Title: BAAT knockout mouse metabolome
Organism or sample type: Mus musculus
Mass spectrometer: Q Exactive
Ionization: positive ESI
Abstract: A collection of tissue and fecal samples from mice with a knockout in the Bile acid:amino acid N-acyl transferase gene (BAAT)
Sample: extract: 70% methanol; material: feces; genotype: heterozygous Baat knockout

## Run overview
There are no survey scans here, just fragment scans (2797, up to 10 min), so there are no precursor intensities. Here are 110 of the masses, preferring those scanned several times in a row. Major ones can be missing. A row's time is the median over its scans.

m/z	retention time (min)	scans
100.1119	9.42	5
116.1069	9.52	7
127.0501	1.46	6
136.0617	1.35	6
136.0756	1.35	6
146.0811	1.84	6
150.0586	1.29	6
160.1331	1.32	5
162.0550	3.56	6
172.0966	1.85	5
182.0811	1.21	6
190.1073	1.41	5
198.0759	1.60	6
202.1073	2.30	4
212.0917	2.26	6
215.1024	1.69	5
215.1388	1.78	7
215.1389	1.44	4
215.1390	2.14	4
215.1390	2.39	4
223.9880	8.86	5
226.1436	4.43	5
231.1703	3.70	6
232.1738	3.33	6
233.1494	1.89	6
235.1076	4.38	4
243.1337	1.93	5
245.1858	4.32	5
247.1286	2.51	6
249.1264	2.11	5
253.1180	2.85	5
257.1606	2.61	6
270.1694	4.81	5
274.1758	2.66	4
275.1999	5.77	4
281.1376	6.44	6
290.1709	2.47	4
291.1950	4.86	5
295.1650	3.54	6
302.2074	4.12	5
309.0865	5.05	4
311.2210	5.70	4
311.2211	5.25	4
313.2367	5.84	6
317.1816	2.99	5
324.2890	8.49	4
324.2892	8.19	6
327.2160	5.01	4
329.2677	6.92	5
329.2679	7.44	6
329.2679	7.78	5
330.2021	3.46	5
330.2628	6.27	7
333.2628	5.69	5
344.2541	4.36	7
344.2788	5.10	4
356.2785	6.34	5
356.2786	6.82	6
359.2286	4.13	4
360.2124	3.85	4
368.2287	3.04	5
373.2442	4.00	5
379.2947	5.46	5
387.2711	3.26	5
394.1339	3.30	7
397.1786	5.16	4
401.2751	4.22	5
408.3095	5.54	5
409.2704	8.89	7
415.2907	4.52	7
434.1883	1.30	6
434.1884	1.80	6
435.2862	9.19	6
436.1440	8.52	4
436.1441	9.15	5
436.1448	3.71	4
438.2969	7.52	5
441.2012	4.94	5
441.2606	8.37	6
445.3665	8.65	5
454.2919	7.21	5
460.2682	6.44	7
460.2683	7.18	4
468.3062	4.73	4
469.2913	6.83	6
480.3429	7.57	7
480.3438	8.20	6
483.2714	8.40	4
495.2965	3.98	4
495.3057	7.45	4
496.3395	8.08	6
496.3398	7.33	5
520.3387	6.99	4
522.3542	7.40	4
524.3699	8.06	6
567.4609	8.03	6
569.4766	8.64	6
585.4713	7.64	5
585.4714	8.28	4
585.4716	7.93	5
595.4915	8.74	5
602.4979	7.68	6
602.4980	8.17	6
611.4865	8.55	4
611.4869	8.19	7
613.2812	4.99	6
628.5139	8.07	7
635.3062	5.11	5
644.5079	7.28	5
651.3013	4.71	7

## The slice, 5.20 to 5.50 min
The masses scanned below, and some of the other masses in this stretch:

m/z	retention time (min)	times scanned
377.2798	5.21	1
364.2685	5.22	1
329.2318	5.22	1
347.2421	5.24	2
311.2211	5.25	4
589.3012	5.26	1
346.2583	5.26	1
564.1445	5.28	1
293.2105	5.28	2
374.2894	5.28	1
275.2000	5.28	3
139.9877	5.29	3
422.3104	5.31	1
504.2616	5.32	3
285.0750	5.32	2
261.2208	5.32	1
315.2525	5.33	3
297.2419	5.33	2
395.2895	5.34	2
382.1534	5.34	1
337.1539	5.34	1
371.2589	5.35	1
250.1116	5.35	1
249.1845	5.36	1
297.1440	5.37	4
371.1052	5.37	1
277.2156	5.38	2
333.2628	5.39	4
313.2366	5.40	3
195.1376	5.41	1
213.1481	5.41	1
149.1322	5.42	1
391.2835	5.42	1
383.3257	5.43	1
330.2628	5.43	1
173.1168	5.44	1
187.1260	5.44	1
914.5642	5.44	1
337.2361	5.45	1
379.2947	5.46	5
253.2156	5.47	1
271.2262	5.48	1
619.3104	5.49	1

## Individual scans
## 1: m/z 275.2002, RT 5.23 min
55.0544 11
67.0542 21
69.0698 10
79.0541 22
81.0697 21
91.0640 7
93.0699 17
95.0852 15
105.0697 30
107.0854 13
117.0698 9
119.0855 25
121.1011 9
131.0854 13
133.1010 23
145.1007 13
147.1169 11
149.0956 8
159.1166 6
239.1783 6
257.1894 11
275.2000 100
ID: Ion formula C18H27O2+; adduct and structure open. Likely class: Fatty Acyls. May be an in-source fragment.
Annotated peaks:
  275.2000: C18H27O2+ precursor
  257.1894: C18H25O+ loss of H2O
  239.1783: C18H23+ loss of 2 H2O
  159.1166: C12H15+
  149.0956: C10H13O+
  147.1169: C11H15+
  145.1007: C11H13+
  133.1010: C10H13+
  131.0854: C10H11+
  121.1011: C9H13+
  119.0855: C9H11+
  117.0698: C9H9+
  107.0854: C8H11+
  105.0697: C8H9+
  95.0852: C7H11+
  93.0699: C7H9+
  81.0697: C6H9+
  79.0541: C6H7+
  69.0698: C5H9+
  67.0542: C5H7+
  55.0544: C4H7+

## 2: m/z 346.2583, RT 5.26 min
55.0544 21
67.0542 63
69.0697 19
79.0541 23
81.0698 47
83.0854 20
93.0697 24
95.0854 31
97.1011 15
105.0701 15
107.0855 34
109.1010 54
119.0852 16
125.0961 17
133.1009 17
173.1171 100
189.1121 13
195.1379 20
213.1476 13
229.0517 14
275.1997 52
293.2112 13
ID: C18H36NO5+; most likely C18H32O5 as [M+NH4]+. No structure assigned. Likely class: Fatty Acyls.
Annotated peaks:
  293.2112: C18H29O3+ loss of 2 H2O + NH3
  275.1997: C18H27O2+
  213.1476: C12H21O3+
  189.1121: C9H17O4+
  173.1171: C9H17O3+
  133.1009: C10H13+
  125.0961: C8H13O+
  119.0852: C9H11+
  109.1010: C8H13+
  107.0855: C8H11+
  105.0701: C8H9+
  97.1011: C7H13+
  95.0854: C7H11+
  93.0697: C7H9+
  83.0854: C6H11+
  81.0698: C6H9+
  79.0541: C6H7+
  69.0697: C5H9+
  67.0542: C5H7+
  55.0544: C4H7+

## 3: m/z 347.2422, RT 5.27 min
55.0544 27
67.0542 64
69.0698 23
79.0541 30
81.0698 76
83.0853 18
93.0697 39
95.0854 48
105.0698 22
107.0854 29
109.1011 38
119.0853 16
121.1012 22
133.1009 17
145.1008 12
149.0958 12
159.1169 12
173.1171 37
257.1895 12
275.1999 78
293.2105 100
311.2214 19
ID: C18H35O6+; most likely C18H34O6 as [M+H]+. No structure assigned. Likely class: Fatty Acyls.
Annotated peaks:
  311.2214: C18H31O4+ loss of 2 H2O
  293.2105: C18H29O3+ loss of 3 H2O
  275.1999: C18H27O2+
  257.1895: C18H25O+
  173.1171: C9H17O3+
  159.1169: C12H15+
  149.0958: C10H13O+
  145.1008: C11H13+
  133.1009: C10H13+
  121.1012: C9H13+
  119.0853: C9H11+
  109.1011: C8H13+
  107.0854: C8H11+
  105.0698: C8H9+
  95.0854: C7H11+
  93.0697: C7H9+
  83.0853: C6H11+
  81.0698: C6H9+
  79.0541: C6H7+
  69.0698: C5H9+
  67.0542: C5H7+
  55.0544: C4H7+

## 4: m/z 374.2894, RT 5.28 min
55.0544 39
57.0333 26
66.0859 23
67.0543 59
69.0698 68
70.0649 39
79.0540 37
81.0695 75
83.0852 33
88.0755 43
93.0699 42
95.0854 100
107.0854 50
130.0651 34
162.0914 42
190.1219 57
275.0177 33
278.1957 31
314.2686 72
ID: Ion formula C20H40NO5+; adduct and structure open.
Annotated peaks:
  314.2686: C18H36NO3+ loss of C2H4O2
  278.1957: C13H28NO5+ loss of C7H12
  190.1219: C12H16NO+
  162.0914: C10H12NO+
  107.0854: C8H11+
  95.0854: C7H11+
  93.0699: C7H9+
  83.0852: C6H11+
  81.0695: C6H9+
  79.0540: C6H7+
  69.0698: C5H9+
  67.0543: C5H7+
  57.0333: C3H5O+
  55.0544: C4H7+

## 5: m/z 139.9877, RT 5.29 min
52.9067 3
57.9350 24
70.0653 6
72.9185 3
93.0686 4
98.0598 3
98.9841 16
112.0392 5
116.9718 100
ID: Reads as inorganic or metal-containing ion.

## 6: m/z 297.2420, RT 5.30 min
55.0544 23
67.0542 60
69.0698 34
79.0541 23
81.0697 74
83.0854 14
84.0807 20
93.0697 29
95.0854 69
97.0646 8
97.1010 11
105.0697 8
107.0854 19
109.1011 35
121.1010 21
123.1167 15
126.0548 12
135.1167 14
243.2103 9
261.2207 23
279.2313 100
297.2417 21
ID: Precursor loses H2O to 279.2313, 2 H2O to 261.2207. By mass alone: 135.1167 C10H15+, 123.1167 C9H15+, 121.1010 C9H13+, 109.1011 C8H13+, 107.0854 C8H11+, 97.1010 C7H13+, 97.0646 C6H9O+, 95.0854 C7H11+, 93.0697 C7H9+, 84.0807 C5H10N+, 83.0854 C6H11+, 81.0697 C6H9+, 79.0541 C6H7+, 69.0698 C5H9+, 67.0542 C5H7+, 55.0544 C4H7+. Formula: undetermined. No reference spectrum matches.

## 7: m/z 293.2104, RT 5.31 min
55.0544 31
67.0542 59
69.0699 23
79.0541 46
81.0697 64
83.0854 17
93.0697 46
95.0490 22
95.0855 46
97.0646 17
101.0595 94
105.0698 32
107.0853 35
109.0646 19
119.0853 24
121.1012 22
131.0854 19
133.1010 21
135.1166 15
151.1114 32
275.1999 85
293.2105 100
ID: Ion formula C18H29O3+; adduct and structure open. Likely class: Fatty Acyls.
Annotated peaks:
  293.2105: C18H29O3+ precursor
  275.1999: C18H27O2+ loss of H2O
  151.1114: C10H15O+
  135.1166: C10H15+
  133.1010: C10H13+
  131.0854: C10H11+
  121.1012: C9H13+
  119.0853: C9H11+
  109.0646: C7H9O+
  107.0853: C8H11+
  105.0698: C8H9+
  101.0595: C5H9O2+
  97.0646: C6H9O+
  95.0855: C7H11+
  95.0490: C6H7O+
  93.0697: C7H9+
  83.0854: C6H11+
  81.0697: C6H9+
  79.0541: C6H7+
  69.0699: C5H9+
  67.0542: C5H7+
  55.0544: C4H7+

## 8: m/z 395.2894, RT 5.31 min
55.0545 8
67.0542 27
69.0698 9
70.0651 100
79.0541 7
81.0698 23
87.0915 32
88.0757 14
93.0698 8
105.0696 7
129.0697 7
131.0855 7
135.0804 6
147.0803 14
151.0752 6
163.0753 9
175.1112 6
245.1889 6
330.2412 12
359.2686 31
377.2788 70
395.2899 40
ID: Ion formula C22H39N2O4+; adduct and structure open.
Annotated peaks:
  395.2899: C22H39N2O4+ precursor
  377.2788: C22H37N2O3+ loss of H2O
  359.2686: C22H35N2O2+ loss of 2 H2O
  330.2412: C21H32NO2+
  245.1889: C17H25O+
  175.1112: C12H15O+
  163.0753: C10H11O2+
  151.0752: C9H11O2+
  147.0803: C10H11O+
  135.0804: C9H11O+
  131.0855: C10H11+
  129.0697: C10H9+
  105.0696: C8H9+
  93.0698: C7H9+
  88.0757: C4H10NO+
  87.0915: C4H11N2+
  81.0698: C6H9+
  79.0541: C6H7+
  70.0651: C4H8N+
  69.0698: C5H9+
  67.0542: C5H7+
  55.0545: C4H7+

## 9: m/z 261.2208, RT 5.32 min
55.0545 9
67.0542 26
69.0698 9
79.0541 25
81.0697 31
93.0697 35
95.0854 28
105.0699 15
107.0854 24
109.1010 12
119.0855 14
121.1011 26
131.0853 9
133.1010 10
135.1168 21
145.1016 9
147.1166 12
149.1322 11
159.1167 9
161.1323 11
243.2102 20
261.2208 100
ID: Ion formula C18H29O+; adduct and structure open.
Annotated peaks:
  261.2208: C18H29O+ precursor
  243.2102: C18H27+ loss of H2O
  161.1323: C12H17+
  159.1167: C12H15+
  149.1322: C11H17+
  147.1166: C11H15+
  145.1016: C11H13+
  135.1168: C10H15+
  133.1010: C10H13+
  131.0853: C10H11+
  121.1011: C9H13+
  119.0855: C9H11+
  109.1010: C8H13+
  107.0854: C8H11+
  105.0699: C8H9+
  95.0854: C7H11+
  93.0697: C7H9+
  81.0697: C6H9+
  79.0541: C6H7+
  69.0698: C5H9+
  67.0542: C5H7+
  55.0545: C4H7+

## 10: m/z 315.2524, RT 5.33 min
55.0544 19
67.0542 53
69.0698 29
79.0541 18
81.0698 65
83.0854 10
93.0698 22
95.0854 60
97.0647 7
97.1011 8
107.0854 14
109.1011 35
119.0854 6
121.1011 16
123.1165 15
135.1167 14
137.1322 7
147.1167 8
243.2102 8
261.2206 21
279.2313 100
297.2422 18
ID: A weak lead: FA 18:1;O2, C18H34O4, [M+H]+.
Annotated peaks:
  297.2422: C18H33O3+ loss of H2O
  279.2313: C18H31O2+ loss of 2 H2O
  261.2206: C18H29O+ loss of 3 H2O
  243.2102: C18H27+
  147.1167: C11H15+
  137.1322: C10H17+
  135.1167: C10H15+
  123.1165: C9H15+
  121.1011: C9H13+
  119.0854: C9H11+
  109.1011: C8H13+
  107.0854: C8H11+
  97.1011: C7H13+
  97.0647: C6H9O+
  95.0854: C7H11+
  93.0698: C7H9+
  83.0854: C6H11+
  81.0698: C6H9+
  79.0541: C6H7+
  69.0698: C5H9+
  67.0542: C5H7+
  55.0544: C4H7+

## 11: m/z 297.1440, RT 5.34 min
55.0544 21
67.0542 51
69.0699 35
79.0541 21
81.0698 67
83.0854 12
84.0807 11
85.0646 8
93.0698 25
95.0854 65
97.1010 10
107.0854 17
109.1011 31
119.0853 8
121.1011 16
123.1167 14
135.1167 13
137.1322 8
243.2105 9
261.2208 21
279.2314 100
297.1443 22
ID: C14H21N2O5+; most likely C14H20N2O5 as [M+H]+. No structure assigned. Likely class: Carboxylic acids and derivatives. A better scan would help confirm this.
Candidates for C14H20N2O5 [M+H]+, with the chance of each:
  CC(=O)NC(CCCCn1cc(O)c(=O)cc1C)C(=O)O (in silico): 9%
  CC(=O)NC(CCCCn1ccc(=O)c(O)c1C)C(=O)O (in silico): 6%
  none of these: 85%
Annotated peaks:
  297.1443: C14H21N2O5+ precursor
  137.1322: C10H17+
  135.1167: C10H15+
  123.1167: C9H15+
  121.1011: C9H13+
  119.0853: C9H11+
  109.1011: C8H13+
  107.0854: C8H11+
  97.1010: C7H13+
  95.0854: C7H11+
  93.0698: C7H9+
  85.0646: C5H9O+
  84.0807: C5H10N+
  83.0854: C6H11+
  81.0698: C6H9+
  79.0541: C6H7+
  69.0699: C5H9+
  67.0542: C5H7+
  55.0544: C4H7+

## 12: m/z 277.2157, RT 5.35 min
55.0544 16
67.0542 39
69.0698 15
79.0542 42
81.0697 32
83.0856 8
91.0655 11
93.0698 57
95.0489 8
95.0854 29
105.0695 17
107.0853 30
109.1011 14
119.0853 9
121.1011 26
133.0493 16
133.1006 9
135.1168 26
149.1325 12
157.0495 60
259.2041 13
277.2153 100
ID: Ion formula C18H29O2+; adduct and structure open.
Annotated peaks:
  277.2153: C18H29O2+ precursor
  259.2041: C18H27O+ loss of H2O
  149.1325: C11H17+
  135.1168: C10H15+
  133.1006: C10H13+
  121.1011: C9H13+
  119.0853: C9H11+
  109.1011: C8H13+
  107.0853: C8H11+
  105.0695: C8H9+
  95.0854: C7H11+
  95.0489: C6H7O+
  93.0698: C7H9+
  83.0856: C6H11+
  81.0697: C6H9+
  79.0542: C6H7+
  69.0698: C5H9+
  67.0542: C5H7+
  55.0544: C4H7+

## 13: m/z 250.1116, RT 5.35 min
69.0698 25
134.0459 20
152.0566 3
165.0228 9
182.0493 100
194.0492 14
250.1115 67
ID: Ion formula C11H16N5S+; adduct and structure open.
Annotated peaks:
  250.1115: C11H16N5S+ precursor
  194.0492: C7H8N5S+ loss of C4H8
  182.0493: C6H8N5S+ loss of C5H8
  165.0228: C6H5N4S+ loss of C5H11N
  134.0459: C5H4N5+
  69.0698: C5H9+

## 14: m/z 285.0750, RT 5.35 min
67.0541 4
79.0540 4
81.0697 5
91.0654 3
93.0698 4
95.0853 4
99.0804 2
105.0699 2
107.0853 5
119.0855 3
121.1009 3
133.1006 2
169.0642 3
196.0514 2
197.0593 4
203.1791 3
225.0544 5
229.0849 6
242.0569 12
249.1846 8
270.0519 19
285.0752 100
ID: Likely Glycitein, COc1cc2c(=O)c(-c3ccc(O)cc3)coc2cc1O or a close isomer (C16H12O5, [M+H]+).
Candidates for C16H12O5 [M+H]+, with the chance of each:
  Glycitein, COc1cc2c(=O)c(-c3ccc(O)cc3)coc2cc1O: 48%
  6-hydroxy-3-(4-hydroxyphenyl)-7-methoxychromen-2-one, COc1cc2oc(=O)c(-c3ccc(O)cc3)cc2cc1O: 4%
  7-hydroxy-3-(4-hydroxyphenyl)-6-methoxychromen-2-one, COc1cc2cc(-c3ccc(O)cc3)c(=O)oc2cc1O: 3%
  none of these: 45%
Annotated peaks:
  285.0752: C16H13O5+ precursor
  270.0519: C15H10O5+•
  242.0569: C14H10O4+•
  229.0849: C14H13O3+ loss of C2O2
  225.0544: C14H9O3+ loss of C2H4O2
  197.0593: C13H9O2+ loss of C3H4O3
  196.0514: C13H8O2+•
  169.0642: C12H9O+
  105.0699: C8H9+
  79.0540: C6H7+
  67.0541: C5H7+

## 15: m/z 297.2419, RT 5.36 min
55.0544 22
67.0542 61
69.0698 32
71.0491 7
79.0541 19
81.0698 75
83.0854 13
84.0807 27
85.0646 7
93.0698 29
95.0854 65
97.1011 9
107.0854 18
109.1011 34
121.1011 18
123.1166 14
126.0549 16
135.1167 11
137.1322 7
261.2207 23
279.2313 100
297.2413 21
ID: Precursor loses H2O to 279.2313, 2 H2O to 261.2207. By mass alone: 137.1322 C10H17+, 135.1167 C10H15+, 123.1166 C9H15+, 121.1011 C9H13+, 109.1011 C8H13+, 107.0854 C8H11+, 97.1011 C7H13+, 95.0854 C7H11+, 93.0698 C7H9+, 85.0646 C5H9O+, 84.0807 C5H10N+, 83.0854 C6H11+, 81.0698 C6H9+, 79.0541 C6H7+, 71.0491 C4H7O+, 69.0698 C5H9+, 67.0542 C5H7+, 55.0544 C4H7+. Formula: undetermined. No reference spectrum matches.

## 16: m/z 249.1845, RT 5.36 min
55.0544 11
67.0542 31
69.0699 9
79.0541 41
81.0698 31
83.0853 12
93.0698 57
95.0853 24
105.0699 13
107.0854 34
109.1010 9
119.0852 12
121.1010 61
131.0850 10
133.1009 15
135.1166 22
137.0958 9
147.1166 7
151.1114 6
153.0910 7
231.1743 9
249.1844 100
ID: Ion formula C16H25O2+; adduct and structure open.
Annotated peaks:
  249.1844: C16H25O2+ precursor
  231.1743: C16H23O+ loss of H2O
  153.0910: C9H13O2+ loss of C7H12
  151.1114: C10H15O+ loss of C6H10O
  147.1166: C11H15+
  137.0958: C9H13O+
  135.1166: C10H15+
  133.1009: C10H13+
  131.0850: C10H11+
  121.1010: C9H13+
  119.0852: C9H11+
  109.1010: C8H13+
  107.0854: C8H11+
  105.0699: C8H9+
  95.0853: C7H11+
  93.0698: C7H9+
  83.0853: C6H11+
  81.0698: C6H9+
  79.0541: C6H7+
  69.0699: C5H9+
  67.0542: C5H7+
  55.0544: C4H7+

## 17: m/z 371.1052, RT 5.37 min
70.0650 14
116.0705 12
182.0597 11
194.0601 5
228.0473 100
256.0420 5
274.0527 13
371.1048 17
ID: Ion formula C19H19N2O4S+; adduct and structure open. Likely class: Carboxylic acids and derivatives.
Annotated peaks:
  371.1048: C19H19N2O4S+ precursor
  274.0527: C14H12NO3S+ loss of C5H7NO
  256.0420: C14H10NO2S+
  228.0473: C13H10NOS+
  194.0601: C13H8NO+
  182.0597: C12H8NO+
  116.0705: C5H10NO2+
  70.0650: C4H8N+

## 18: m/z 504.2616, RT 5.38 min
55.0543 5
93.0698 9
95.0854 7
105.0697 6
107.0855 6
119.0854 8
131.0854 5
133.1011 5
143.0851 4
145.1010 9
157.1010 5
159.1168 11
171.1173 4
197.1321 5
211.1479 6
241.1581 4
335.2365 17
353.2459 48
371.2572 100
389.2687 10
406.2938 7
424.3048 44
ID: Ion formula C24H42NO8S+; adduct and structure open.

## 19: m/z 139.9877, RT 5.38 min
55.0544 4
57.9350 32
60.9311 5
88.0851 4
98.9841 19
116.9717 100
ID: Reads as inorganic or metal-containing ion.

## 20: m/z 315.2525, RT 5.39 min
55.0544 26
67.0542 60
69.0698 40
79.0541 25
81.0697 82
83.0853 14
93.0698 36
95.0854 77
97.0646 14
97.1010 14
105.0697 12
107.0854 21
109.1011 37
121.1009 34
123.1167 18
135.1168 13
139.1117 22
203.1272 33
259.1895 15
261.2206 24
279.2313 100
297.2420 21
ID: A weak lead: FA 18:1;O2, C18H34O4, [M+H]+.
Annotated peaks:
  297.2420: C18H33O3+ loss of H2O
  279.2313: C18H31O2+ loss of 2 H2O
  261.2206: C18H29O+ loss of 3 H2O
  259.1895: C14H27O4+ loss of C4H8
  203.1272: C10H19O4+
  139.1117: C9H15O+
  135.1168: C10H15+
  123.1167: C9H15+
  121.1009: C9H13+
  109.1011: C8H13+
  107.0854: C8H11+
  105.0697: C8H9+
  97.1010: C7H13+
  97.0646: C6H9O+
  95.0854: C7H11+
  93.0698: C7H9+
  83.0853: C6H11+
  81.0697: C6H9+
  79.0541: C6H7+
  69.0698: C5H9+
  67.0542: C5H7+
  55.0544: C4H7+

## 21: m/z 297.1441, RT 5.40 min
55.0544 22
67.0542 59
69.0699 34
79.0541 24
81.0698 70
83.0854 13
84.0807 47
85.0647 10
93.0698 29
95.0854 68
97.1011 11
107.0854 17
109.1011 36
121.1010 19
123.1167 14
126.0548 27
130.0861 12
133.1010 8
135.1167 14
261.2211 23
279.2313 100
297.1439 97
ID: C14H21N2O5+; most likely C14H20N2O5 as [M+H]+. No structure assigned. Likely class: Carboxylic acids and derivatives. A better scan would help confirm this.
Candidates for C14H20N2O5 [M+H]+, with the chance of each:
  CC(=O)NC(CCCCn1cc(O)c(=O)cc1C)C(=O)O (in silico): 9%
  CC(=O)NC(CCCCn1ccc(=O)c(O)c1C)C(=O)O (in silico): 6%
  none of these: 85%
Annotated peaks:
  297.1439: C14H21N2O5+ precursor
  135.1167: C10H15+
  133.1010: C10H13+
  130.0861: C6H12NO2+
  126.0548: C6H8NO2+
  123.1167: C9H15+
  121.1010: C9H13+
  109.1011: C8H13+
  107.0854: C8H11+
  97.1011: C7H13+
  95.0854: C7H11+
  93.0698: C7H9+
  85.0647: C5H9O+
  84.0807: C5H10N+
  83.0854: C6H11+
  81.0698: C6H9+
  79.0541: C6H7+
  69.0699: C5H9+
  67.0542: C5H7+
  55.0544: C4H7+

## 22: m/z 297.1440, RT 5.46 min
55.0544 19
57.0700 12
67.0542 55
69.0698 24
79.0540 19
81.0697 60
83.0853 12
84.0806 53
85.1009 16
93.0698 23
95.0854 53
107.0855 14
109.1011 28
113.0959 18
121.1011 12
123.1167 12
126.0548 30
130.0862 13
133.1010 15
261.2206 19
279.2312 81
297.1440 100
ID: Best ion formula, uncertain: C14H21N2O5+.
Candidates for C14H20N2O5 [M+H]+, with the chance of each:
  CC(=O)NC(CCCCn1ccc(=O)c(O)c1C)C(=O)O (in silico): 9%
  CC(=O)NC(CCCCn1cc(O)c(=O)cc1C)C(=O)O (in silico): 4%
  none of these: 87%
Annotated peaks:
  297.1440: C14H21N2O5+ precursor
  133.1010: C10H13+
  130.0862: C6H12NO2+
  126.0548: C6H8NO2+
  123.1167: C9H15+
  121.1011: C9H13+
  113.0959: C7H13O+
  109.1011: C8H13+
  107.0855: C8H11+
  95.0854: C7H11+
  93.0698: C7H9+
  85.1009: C6H13+
  84.0806: C5H10N+
  83.0853: C6H11+
  81.0697: C6H9+
  79.0540: C6H7+
  69.0698: C5H9+
  67.0542: C5H7+
  57.0700: C4H9+
  55.0544: C4H7+

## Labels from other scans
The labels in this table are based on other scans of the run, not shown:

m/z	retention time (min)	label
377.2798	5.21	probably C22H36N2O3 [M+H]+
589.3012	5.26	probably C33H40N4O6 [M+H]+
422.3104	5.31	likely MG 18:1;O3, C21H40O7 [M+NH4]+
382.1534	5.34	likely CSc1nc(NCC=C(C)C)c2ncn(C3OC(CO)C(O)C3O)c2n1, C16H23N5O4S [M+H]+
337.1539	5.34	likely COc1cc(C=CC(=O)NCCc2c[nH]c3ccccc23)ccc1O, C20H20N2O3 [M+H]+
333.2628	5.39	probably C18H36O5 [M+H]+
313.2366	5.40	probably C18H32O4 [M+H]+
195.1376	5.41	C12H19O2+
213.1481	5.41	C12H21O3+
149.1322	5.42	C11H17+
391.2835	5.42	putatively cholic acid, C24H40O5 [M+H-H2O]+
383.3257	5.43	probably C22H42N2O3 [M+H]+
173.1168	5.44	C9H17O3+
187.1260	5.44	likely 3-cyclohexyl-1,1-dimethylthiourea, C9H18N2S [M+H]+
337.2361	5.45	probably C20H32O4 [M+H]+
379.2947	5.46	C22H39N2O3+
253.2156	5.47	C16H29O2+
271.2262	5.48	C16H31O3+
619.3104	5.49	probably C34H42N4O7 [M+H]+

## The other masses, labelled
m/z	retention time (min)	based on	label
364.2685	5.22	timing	probably [M+NH4]+ of the molecule that gives 347.2421 (C18H34O6)
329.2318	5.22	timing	probably [M+H-H2O]+ of the molecule that gives 347.2421 (C18H34O6)
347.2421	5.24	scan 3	probably C18H34O6 [M+H]+
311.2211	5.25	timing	probably [M+H-2H2O]+ of the molecule that gives 347.2421 (C18H34O6)
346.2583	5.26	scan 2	probably C18H32O5 [M+NH4]+
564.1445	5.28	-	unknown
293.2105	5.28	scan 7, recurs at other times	C18H29O3+ (perhaps background, or a peak's tail)
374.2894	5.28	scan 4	C20H40NO5+
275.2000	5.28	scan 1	C18H27O2+
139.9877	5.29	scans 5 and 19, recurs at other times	probably an inorganic or metal-containing ion (perhaps background, or a peak's tail)
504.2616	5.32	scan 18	probably C24H42NO8S+
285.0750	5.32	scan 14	likely Glycitein or an isomer, C16H12O5 [M+H]+
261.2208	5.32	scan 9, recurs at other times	C18H29O+ (perhaps background, or a peak's tail)
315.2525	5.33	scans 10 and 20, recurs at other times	tentatively FA 18:1;O2, C18H34O4 [M+H]+ (perhaps background, or a peak's tail)
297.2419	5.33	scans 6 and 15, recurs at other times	unknown (perhaps background, or a peak's tail)
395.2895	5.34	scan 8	C22H39N2O4+
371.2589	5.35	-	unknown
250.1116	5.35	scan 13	C11H16N5S+
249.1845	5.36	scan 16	C16H25O2+
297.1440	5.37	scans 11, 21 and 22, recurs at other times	probably C14H20N2O5 [M+H]+ (perhaps background, or a peak's tail)
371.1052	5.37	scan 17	C19H19N2O4S+
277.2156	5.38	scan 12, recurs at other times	C18H29O2+ (perhaps background, or a peak's tail)
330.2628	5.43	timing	probably [M+NH4]+ of the molecule that gives 313.2366 (C18H32O4)
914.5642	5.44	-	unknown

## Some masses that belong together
- At 5.24 min, 4 masses probably come from one molecule, C18H34O6: 347.2421 [M+H]+, 364.2685 [M+NH4]+, 329.2318 [M+H-H2O]+ and 311.2211 [M+H-2H2O]+.
- At 5.40 min, 2 masses probably come from one molecule, C18H32O4: 313.2366 [M+H]+ and 330.2628 [M+NH4]+.